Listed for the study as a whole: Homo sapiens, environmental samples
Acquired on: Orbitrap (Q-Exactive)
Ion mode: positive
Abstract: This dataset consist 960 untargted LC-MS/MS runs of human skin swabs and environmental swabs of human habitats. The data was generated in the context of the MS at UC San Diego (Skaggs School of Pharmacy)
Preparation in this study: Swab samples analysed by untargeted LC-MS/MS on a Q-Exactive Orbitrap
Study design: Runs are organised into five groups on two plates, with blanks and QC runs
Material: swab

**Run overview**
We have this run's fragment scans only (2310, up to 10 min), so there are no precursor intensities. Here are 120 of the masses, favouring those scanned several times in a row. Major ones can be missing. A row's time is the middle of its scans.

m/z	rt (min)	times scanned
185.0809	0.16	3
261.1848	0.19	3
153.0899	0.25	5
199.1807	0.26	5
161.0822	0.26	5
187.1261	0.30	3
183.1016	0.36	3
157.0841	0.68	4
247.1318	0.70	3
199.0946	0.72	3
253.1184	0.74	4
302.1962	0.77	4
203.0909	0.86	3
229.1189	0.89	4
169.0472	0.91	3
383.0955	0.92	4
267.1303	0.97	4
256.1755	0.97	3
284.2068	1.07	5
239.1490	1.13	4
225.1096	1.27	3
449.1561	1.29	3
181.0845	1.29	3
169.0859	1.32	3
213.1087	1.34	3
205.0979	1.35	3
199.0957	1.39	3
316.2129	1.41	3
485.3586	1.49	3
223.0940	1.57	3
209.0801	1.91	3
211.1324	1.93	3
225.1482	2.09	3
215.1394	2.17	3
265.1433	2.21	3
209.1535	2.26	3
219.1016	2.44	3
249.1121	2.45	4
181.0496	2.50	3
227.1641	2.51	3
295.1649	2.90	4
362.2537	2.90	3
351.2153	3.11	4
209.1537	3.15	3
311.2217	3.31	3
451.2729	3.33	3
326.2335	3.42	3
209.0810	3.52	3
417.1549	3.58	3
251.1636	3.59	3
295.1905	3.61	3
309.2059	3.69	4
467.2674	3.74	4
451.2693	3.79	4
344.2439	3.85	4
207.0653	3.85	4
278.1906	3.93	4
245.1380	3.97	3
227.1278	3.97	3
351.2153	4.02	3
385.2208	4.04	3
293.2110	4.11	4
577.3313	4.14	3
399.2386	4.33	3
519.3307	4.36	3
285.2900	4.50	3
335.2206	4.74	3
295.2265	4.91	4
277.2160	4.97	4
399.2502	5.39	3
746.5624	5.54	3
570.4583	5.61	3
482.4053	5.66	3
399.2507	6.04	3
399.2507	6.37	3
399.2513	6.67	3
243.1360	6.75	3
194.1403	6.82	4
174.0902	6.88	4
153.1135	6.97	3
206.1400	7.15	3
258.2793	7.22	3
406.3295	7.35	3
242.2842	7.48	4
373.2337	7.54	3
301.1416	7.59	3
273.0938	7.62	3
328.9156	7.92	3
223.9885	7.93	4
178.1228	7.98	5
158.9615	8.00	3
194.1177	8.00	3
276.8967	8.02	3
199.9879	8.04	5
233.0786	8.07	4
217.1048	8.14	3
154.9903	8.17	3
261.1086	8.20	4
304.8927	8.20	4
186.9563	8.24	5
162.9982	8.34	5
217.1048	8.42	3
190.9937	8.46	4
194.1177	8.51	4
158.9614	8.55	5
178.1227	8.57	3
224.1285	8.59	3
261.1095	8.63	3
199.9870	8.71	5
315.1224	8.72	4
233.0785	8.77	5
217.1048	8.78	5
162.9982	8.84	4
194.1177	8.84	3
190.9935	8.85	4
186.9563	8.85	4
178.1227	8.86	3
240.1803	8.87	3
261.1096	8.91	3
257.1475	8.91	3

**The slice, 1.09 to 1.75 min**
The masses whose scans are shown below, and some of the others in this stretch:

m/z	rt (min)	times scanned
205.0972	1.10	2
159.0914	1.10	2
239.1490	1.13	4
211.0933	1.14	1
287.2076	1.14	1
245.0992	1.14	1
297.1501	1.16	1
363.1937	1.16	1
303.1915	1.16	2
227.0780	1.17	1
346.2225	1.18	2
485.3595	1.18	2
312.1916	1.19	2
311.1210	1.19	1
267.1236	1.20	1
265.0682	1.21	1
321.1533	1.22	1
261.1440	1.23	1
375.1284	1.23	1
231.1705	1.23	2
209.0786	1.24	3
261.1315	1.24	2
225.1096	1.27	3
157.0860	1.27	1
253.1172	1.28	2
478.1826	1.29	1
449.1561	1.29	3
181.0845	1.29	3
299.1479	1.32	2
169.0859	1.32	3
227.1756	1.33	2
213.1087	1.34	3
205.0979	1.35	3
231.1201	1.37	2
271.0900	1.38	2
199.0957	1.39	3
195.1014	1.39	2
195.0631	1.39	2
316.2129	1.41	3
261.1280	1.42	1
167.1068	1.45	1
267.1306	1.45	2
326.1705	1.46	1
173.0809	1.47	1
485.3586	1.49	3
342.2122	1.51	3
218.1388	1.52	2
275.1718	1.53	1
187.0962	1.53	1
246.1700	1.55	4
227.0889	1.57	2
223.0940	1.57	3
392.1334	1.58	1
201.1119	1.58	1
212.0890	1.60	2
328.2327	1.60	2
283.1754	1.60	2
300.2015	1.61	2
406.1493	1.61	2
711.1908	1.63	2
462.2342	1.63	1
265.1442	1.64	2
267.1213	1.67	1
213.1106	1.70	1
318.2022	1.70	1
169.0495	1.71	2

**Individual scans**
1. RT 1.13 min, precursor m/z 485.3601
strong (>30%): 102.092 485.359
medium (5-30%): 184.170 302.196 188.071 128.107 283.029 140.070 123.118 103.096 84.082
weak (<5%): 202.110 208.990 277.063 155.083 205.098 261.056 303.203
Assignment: Tentatively CC1(C)CC(OC(=O)CCC(=O)OC2CC(C)(C)N(CCO)C(C)(C)C2)CC(C)(C)N1CCO (C26H48N2O6, [M+H]+). Confidence 0.69.
Chance of each structure for C26H48N2O6 [M+H]+:
CC1(C)CC(OC(=O)CCC(=O)OC2CC(C)(C)N(CCO)C(C)(C)C2)CC(C)(C)N1CCO: 0.69
CCON1C(C)(C)CC(OC(=O)CCC(=O)OC2CC(C)(C)N(OCC)C(C)(C)C2)CC1(C)C: 0.04
none of these: 0.27
Peak formulas, by exact mass:
102.092 C5H12NO+
128.107 C7H14NO+
140.070 C7H10NO2+
184.170 C11H22NO+
188.071 C11H10NO2+
302.196 C15H28NO5+ loss of C11H21NO
485.359 precursor

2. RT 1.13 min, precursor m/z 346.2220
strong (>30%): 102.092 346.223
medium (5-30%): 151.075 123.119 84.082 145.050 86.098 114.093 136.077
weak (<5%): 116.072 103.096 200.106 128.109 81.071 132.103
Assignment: Ion C17H32NO6+, likely [M+H]+ of C17H31NO6; structure open. A better scan would help confirm this. Confidence 0.92.
Chance of each structure for C17H31NO6 [M+H]+:
CC1(C)CC(OC(=O)CCC(=O)OCCO)CC(C)(C)N1CCO (in silico): 0.14
CC1(C)CC(OCCOC(=O)CCC(=O)O)CC(C)(C)N1CCO (in silico): 0.05
none of these: 0.81
Peak formulas, by exact mass:
102.092 C5H12NO+
145.050 C6H9O4+
151.075 C9H11O2+
346.223 precursor

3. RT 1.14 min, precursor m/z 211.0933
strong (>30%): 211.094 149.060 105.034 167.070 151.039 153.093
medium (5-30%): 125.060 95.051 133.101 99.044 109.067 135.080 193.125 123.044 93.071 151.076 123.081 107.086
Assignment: Best ion formula, uncertain: C9H16NaO4+. This spectrum alone may not be enough to confirm it.

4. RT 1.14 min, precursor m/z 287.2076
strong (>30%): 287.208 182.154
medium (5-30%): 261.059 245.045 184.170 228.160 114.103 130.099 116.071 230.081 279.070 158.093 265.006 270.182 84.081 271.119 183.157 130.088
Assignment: Precursor loses NH3 to 270.182. Low-mass fragments fit 158.093 C6H12N3O2+, 116.071 C5H10NO2+, 114.103 C5H12N3+, 84.081 C5H10N+. Often a marker: 84.081 (lysine or pipecolate immonium); isomers are possible. No formula scored well. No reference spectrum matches.

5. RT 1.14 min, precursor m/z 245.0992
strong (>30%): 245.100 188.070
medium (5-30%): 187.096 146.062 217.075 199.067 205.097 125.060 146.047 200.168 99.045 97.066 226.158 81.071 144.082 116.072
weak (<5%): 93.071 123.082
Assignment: Composition C9H18NaO6+; not identified further. This ion alone may not settle the call.

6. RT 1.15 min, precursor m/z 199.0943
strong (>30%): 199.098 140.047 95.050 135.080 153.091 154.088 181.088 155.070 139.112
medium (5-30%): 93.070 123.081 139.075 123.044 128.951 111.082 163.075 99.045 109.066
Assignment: Low-mass fragments fit 123.044 C7H7O2+. No formula scored well. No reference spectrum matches.

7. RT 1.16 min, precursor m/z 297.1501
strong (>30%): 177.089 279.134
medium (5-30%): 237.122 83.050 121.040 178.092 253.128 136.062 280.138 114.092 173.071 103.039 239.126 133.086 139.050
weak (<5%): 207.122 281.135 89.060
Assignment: Low-mass fragments fit 136.062 C5H6N5+, 133.086 C6H13O3+, 103.039 C4H7O3+, 83.050 C5H7O+. No formula scored well. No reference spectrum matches.

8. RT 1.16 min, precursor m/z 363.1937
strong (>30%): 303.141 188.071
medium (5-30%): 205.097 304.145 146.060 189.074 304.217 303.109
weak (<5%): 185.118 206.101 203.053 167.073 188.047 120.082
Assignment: Best ion formula, uncertain: C19H27N2O5+. Confidence 0.73.
Peak formulas, by exact mass:
146.060 C9H8NO+
185.118 C10H17O3+ loss of C9H10N2O2
188.071 C11H10NO2+ loss of C8H17NO3
205.097 C11H13N2O2+ loss of C8H14O3

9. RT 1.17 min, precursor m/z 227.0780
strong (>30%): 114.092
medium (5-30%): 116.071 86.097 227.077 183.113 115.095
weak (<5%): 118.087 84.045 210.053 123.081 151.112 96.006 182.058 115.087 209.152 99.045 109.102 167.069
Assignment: Best ion formula, uncertain: C11H12N2NaO2+. This spectrum alone may not be enough to confirm it.

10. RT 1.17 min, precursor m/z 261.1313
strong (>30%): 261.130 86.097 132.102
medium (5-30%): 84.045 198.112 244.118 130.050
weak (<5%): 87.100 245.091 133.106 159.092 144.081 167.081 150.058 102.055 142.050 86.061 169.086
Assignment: Low-mass fragments fit 132.102 C6H14NO2+, 86.097 C5H12N+, 84.045 C4H6NO+. Often a marker: 86.097 (leucine or isoleucine immonium), 84.045 (glutamate or glutamine fragment); isomers are possible. No formula scored well. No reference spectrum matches.

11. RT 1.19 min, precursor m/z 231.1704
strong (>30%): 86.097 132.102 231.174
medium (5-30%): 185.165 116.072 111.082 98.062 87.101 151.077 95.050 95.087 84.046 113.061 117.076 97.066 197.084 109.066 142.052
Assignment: Ion C11H23N2O3+, likely [M+H]+ of C11H22N2O3; structure open. Confidence 0.84. Likely class: Carboxylic acids and derivatives.
Chance of each structure for C11H22N2O3 [M+H]+:
2-(5-aminopentanoylamino)-4-methylpentanoic acid, CC(C)CC(NC(=O)CCCCN)C(=O)O: 0.14
Valylleucine, CC(C)CC(NC(=O)C(N)C(C)C)C(=O)O: 0.06
none of these: 0.80
Peak formulas, by exact mass:
86.097 C5H12N+ loss of C6H11NO3
132.102 C6H14NO2+ loss of C5H9NO
185.165 C10H21N2O+ loss of CH2O2

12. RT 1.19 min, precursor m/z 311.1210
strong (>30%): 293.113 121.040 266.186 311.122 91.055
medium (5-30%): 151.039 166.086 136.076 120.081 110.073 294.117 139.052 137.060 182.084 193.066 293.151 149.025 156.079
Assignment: Low-mass fragments fit 136.076 C8H10NO+, 120.081 C8H10N+, 91.055 C7H7+. Often a marker: 136.076 (tyrosine immonium), 120.081 (phenylalanine immonium), 91.055 (benzyl or tropylium); isomers are possible. No formula scored well. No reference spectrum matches.

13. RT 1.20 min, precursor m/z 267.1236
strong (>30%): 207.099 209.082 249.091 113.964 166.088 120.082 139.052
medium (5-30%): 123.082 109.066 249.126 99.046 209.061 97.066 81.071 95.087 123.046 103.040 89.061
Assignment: No formula scored well. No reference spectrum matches.

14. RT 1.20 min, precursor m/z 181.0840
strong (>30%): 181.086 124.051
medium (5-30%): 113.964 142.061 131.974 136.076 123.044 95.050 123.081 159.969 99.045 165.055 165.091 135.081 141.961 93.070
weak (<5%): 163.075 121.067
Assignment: Low-mass fragments fit 142.061 C5H8N3O2+, 135.081 C9H11O+, 124.051 C5H6N3O+, 123.044 C7H7O2+, 99.045 C5H7O2+. No formula scored well. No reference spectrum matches.

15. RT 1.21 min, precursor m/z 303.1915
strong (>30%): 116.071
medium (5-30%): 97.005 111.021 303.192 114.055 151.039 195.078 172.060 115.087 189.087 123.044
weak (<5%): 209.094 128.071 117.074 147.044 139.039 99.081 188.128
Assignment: Ion C14H27N2O5+, likely [M+H]+ of C14H26N2O5; structure open. A better scan would help confirm this. Confidence 0.89.
Chance of each structure for C14H26N2O5 [M+H]+:
9-[[(1S)-4-amino-1-carboxybutyl]amino]-9-oxononanoic acid, NCCCC(NC(=O)CCCCCCCC(=O)O)C(=O)O: 0.23
none of these: 0.77
Peak formulas, by exact mass:
114.055 C5H8NO2+ loss of C9H19NO3
115.087 C5H11N2O+ loss of C9H16O4
116.071 C5H10NO2+ loss of C9H17NO3
123.044 C7H7O2+
128.071 C6H10NO2+ loss of C8H17NO3
151.039 C8H7O3+
172.060 C7H10NO4+ loss of C7H17NO
189.087 C7H13N2O4+ loss of C7H14O
303.192 precursor

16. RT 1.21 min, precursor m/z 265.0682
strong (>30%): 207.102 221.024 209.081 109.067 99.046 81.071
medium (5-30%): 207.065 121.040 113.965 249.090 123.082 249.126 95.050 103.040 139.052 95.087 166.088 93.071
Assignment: No formula scored well. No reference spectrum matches.

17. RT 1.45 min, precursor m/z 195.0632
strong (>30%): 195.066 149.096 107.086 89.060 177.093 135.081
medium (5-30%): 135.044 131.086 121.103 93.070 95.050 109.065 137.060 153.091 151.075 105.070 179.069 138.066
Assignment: Low-mass fragments fit 138.066 C6H8N3O+, 109.065 C7H9O+, 95.050 C6H7O+, 93.070 C7H9+, 89.060 C4H9O2+. Often a marker: 89.060 (polyethylene glycol unit); isomers are possible. No formula scored well. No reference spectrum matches.

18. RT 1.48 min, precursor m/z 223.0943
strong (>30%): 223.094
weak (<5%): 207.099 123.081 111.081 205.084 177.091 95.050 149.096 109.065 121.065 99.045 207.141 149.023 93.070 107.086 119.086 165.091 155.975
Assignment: Precursor loses H2O to 205.084. Low-mass fragments fit 111.081 C7H11O+, 109.065 C7H9O+, 107.086 C8H11+, 99.045 C5H7O2+, 95.050 C6H7O+, 93.070 C7H9+. No formula scored well. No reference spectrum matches.

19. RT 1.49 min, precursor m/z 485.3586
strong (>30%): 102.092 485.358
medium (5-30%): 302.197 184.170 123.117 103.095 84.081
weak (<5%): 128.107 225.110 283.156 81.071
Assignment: [M+H]+ of C26H48N2O6, probably CC1(C)CC(OC(=O)CCC(=O)OC2CC(C)(C)N(CCO)C(C)(C)C2)CC(C)(C)N1CCO. Confidence 0.72. Likely class: Piperidines.
Chance of each structure for C26H48N2O6 [M+H]+:
CC1(C)CC(OC(=O)CCC(=O)OC2CC(C)(C)N(CCO)C(C)(C)C2)CC(C)(C)N1CCO: 0.72
CCON1C(C)(C)CC(OC(=O)CCC(=O)OC2CC(C)(C)N(OCC)C(C)(C)C2)CC1(C)C: 0.04
none of these: 0.24
Peak formulas, by exact mass:
84.081 C5H10N+ tetrahydropyridinium (piperidine type)
102.092 C5H12NO+
123.117 C9H15+
128.107 C7H14NO+
184.170 C11H22NO+ (*C1CC(C)(C)N(CCO)C(C)(C)C1)
302.197 C15H28NO5+ (*OC(=O)CCC(=O)OC1CC(C)(C)N(CCO)C(C)(C)C1)
485.358 precursor

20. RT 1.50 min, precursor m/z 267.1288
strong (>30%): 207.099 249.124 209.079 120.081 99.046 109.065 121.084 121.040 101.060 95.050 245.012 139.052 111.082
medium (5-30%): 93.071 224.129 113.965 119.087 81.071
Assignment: Low-mass fragments fit 120.081 C8H10N+. Often a marker: 120.081 (phenylalanine immonium); isomers are possible. No formula scored well. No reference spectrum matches.

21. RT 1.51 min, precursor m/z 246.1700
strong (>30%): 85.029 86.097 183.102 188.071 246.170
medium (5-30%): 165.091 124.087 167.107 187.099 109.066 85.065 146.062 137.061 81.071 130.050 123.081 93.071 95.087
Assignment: Best ion formula, uncertain: C12H24NO4+. Confidence 0.90.
Peak formulas, by exact mass:
81.071 C6H9+ loss of C6H15NO4
85.029 C4H5O2+ loss of C8H19NO2
85.065 C5H9O+ loss of C7H15NO3
86.097 C5H12N+ loss of C7H12O4
130.050 C5H8NO3+ loss of C7H16O
165.091 C10H13O2+
167.107 C10H15O2+
183.102 C10H15O3+
246.170 precursor

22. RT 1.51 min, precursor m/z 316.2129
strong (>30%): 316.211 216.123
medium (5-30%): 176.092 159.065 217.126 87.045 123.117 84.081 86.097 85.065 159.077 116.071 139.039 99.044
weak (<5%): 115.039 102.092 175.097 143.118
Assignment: Tentatively COC(=O)CCC(=O)OCCN1C(C)(C)CC(O)CC1(C)C (C16H29NO5, [M+H]+). Confidence 0.61.
Chance of each structure for C16H29NO5 [M+H]+:
COC(=O)CCC(=O)OCCN1C(C)(C)CC(O)CC1(C)C: 0.61
C=C(CC(=O)OC)OOCCN1C(C)(C)CC(O)CC1(C)C: 0.06
COC(=O)CCC(=O)OCCN1C(C)(C)CCC(O)C1(C)C: 0.03
none of these: 0.30
Peak formulas, by exact mass:
84.081 C5H10N+
85.065 C5H9O+
86.097 C5H12N+
87.045 C4H7O2+
99.044 C5H7O2+
102.092 C5H12NO+
115.039 C5H7O3+
116.071 C5H10NO2+
123.117 C9H15+ loss of C7H15NO5
139.039 C7H7O3+
159.065 C7H11O4+ loss of C9H19NO
176.092 C7H14NO4+ loss of C9H16O
216.123 C10H18NO4+ loss of C6H12O
316.211 precursor

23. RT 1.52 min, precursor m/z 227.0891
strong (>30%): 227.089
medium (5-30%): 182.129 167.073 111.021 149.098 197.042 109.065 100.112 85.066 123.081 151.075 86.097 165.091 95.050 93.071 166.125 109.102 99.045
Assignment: Low-mass fragments fit 99.045 C5H7O2+. No formula scored well. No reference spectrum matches.

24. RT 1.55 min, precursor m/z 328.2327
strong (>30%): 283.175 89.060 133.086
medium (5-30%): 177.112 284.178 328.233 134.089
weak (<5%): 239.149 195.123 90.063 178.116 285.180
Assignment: Tentatively CCOCCOCCOCCOCCOCCOCCO (C14H30O7, [M+NH4]+). Confidence 0.62. Likely class: Organooxygen compounds.
Chance of each structure for C14H30O7 [M+NH4]+:
CCOCCOCCOCCOCCOCCOCCO: 0.62
none of these: 0.38
Peak formulas, by exact mass:
89.060 C4H9O2+
133.086 C6H13O3+
177.112 C8H17O4+
195.123 C8H19O5+ loss of C6H15NO2
239.149 C10H23O6+ loss of C4H11NO
283.175 C12H27O7+ loss of C2H7N
328.233 precursor

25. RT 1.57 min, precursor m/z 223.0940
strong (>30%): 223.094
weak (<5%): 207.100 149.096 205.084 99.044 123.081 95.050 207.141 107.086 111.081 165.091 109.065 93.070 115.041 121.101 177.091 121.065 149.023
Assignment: Ion C10H16NaO4+, likely [M+Na]+ of C10H16O4; structure open. Confidence 0.91.
Peak formulas, by exact mass:
93.070 C7H9+ loss of C3H7NaO4
95.050 C6H7O+ loss of C4H9NaO3
99.044 C5H7O2+ loss of C5H9NaO2
107.086 C8H11+ loss of C2H5NaO4
109.065 C7H9O+ loss of C3H7NaO3
111.081 C7H11O+ loss of C3H5NaO3
121.065 C8H9O+
121.101 C9H13+ loss of CH3NaO4
149.096 C10H13O+
165.091 C10H13O2+
205.084 C10H14NaO3+ loss of H2O
223.094 precursor

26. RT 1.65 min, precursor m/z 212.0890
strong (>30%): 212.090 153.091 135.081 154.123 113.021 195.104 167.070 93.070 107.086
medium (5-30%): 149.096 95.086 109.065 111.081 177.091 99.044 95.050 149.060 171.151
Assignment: Best ion formula, uncertain: C8H15NNaO4+.

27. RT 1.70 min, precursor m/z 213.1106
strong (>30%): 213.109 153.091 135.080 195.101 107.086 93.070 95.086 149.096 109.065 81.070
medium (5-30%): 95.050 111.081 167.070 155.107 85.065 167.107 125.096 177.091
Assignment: Best ion formula, uncertain: C9H18NaO4+. This spectrum alone may not be enough to confirm it. Confidence 0.54.
Peak formulas, by exact mass:
81.070 C6H9+
85.065 C5H9O+ loss of C4H9NaO3
93.070 C7H9+
95.050 C6H7O+
95.086 C7H11+
107.086 C8H11+
109.065 C7H9O+
111.081 C7H11O+
135.080 C9H11O+
153.091 C9H13O2+
155.107 C9H15O2+
213.109 precursor

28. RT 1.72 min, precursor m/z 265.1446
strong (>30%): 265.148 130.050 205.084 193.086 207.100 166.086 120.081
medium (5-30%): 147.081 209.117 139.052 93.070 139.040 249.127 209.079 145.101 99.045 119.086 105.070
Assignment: Low-mass fragments fit 145.101 C11H13+, 120.081 C8H10N+, 119.086 C9H11+, 105.070 C8H9+, 99.045 C5H7O2+, 93.070 C7H9+. Often a marker: 120.081 (phenylalanine immonium); isomers are possible. No formula scored well. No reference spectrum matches.

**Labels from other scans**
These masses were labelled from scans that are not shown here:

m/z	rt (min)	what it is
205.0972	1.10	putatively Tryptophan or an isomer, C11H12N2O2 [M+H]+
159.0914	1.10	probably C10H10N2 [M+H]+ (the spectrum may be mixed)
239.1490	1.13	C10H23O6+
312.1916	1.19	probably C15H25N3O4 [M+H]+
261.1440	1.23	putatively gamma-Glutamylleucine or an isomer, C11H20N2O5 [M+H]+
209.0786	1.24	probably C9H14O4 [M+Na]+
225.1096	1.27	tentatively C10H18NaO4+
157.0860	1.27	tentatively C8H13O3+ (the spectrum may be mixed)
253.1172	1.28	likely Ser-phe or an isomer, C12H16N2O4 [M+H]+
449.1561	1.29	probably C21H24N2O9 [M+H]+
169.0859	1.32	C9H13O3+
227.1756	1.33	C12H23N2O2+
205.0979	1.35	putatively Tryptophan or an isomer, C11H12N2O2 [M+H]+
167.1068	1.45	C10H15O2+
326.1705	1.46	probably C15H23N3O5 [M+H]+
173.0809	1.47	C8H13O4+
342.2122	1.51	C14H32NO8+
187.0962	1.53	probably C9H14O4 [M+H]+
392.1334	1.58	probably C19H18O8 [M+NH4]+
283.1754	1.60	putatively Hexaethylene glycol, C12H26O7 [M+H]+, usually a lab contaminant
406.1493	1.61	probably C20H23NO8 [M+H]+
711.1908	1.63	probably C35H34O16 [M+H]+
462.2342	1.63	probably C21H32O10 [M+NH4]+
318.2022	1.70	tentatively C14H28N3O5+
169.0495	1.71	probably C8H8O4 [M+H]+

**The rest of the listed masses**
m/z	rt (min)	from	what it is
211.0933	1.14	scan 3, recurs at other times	tentatively C9H16NaO4+ (perhaps background, or a peak's tail)
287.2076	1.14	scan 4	no label
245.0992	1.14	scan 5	probably C9H18NaO6+
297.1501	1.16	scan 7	no label
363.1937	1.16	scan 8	tentatively C19H27N2O5+
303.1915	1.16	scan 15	probably C14H26N2O5 [M+H]+
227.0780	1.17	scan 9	tentatively C11H12N2NaO2+
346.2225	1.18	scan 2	probably C17H31NO6 [M+H]+
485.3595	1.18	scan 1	tentatively CC1(C)CC(OC(=O)CCC(=O)OC2CC(C)(C)N(CCO)C(C)(C)C2)CC(C)(C)N1CCO, C26H48N2O6 [M+H]+, usually a lab contaminant
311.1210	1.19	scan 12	no label
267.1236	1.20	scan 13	no label
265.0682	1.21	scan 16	no label
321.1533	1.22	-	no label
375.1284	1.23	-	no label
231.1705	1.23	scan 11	probably C11H22N2O3 [M+H]+
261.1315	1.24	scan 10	no label
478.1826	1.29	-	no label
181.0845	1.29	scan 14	no label
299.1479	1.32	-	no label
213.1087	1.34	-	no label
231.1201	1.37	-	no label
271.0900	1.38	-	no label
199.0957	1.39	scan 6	no label
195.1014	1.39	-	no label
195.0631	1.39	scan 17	no label
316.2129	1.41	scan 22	tentatively COC(=O)CCC(=O)OCCN1C(C)(C)CC(O)CC1(C)C, C16H29NO5 [M+H]+, usually a lab contaminant
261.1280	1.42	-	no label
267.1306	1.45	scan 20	no label
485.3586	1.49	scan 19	likely CC1(C)CC(OC(=O)CCC(=O)OC2CC(C)(C)N(CCO)C(C)(C)C2)CC(C)(C)N1CCO, C26H48N2O6 [M+H]+, usually a lab contaminant
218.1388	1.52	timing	probably [M+NH4]+ of the molecule that gives 223.0940 (C10H16O4)
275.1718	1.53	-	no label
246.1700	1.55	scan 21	tentatively C12H24NO4+
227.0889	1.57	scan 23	no label
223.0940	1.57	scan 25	probably C10H16O4 [M+Na]+
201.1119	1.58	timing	probably [M+H]+ of the molecule that gives 223.0940 (C10H16O4)
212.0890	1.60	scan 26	tentatively C8H15NNaO4+
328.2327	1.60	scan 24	tentatively CCOCCOCCOCCOCCOCCOCCO, C14H30O7 [M+NH4]+, usually a lab contaminant
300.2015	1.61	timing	probably [M+NH4]+ of the molecule that gives 283.1754 (putatively Hexaethylene glycol), usually a lab contaminant
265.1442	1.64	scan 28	no label
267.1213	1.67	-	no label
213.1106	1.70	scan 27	tentatively C9H18NaO4+

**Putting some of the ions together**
- At 1.57 min, 3 masses probably come from one molecule, C10H16O4: 223.0940 [M+Na]+, 201.1119 [M+H]+ and 218.1388 [M+NH4]+.
- At 1.60 min, 2 masses probably come from one molecule, putatively Hexaethylene glycol (C12H26O7), usually a lab contaminant: 283.1754 [M+H]+ and 300.2015 [M+NH4]+.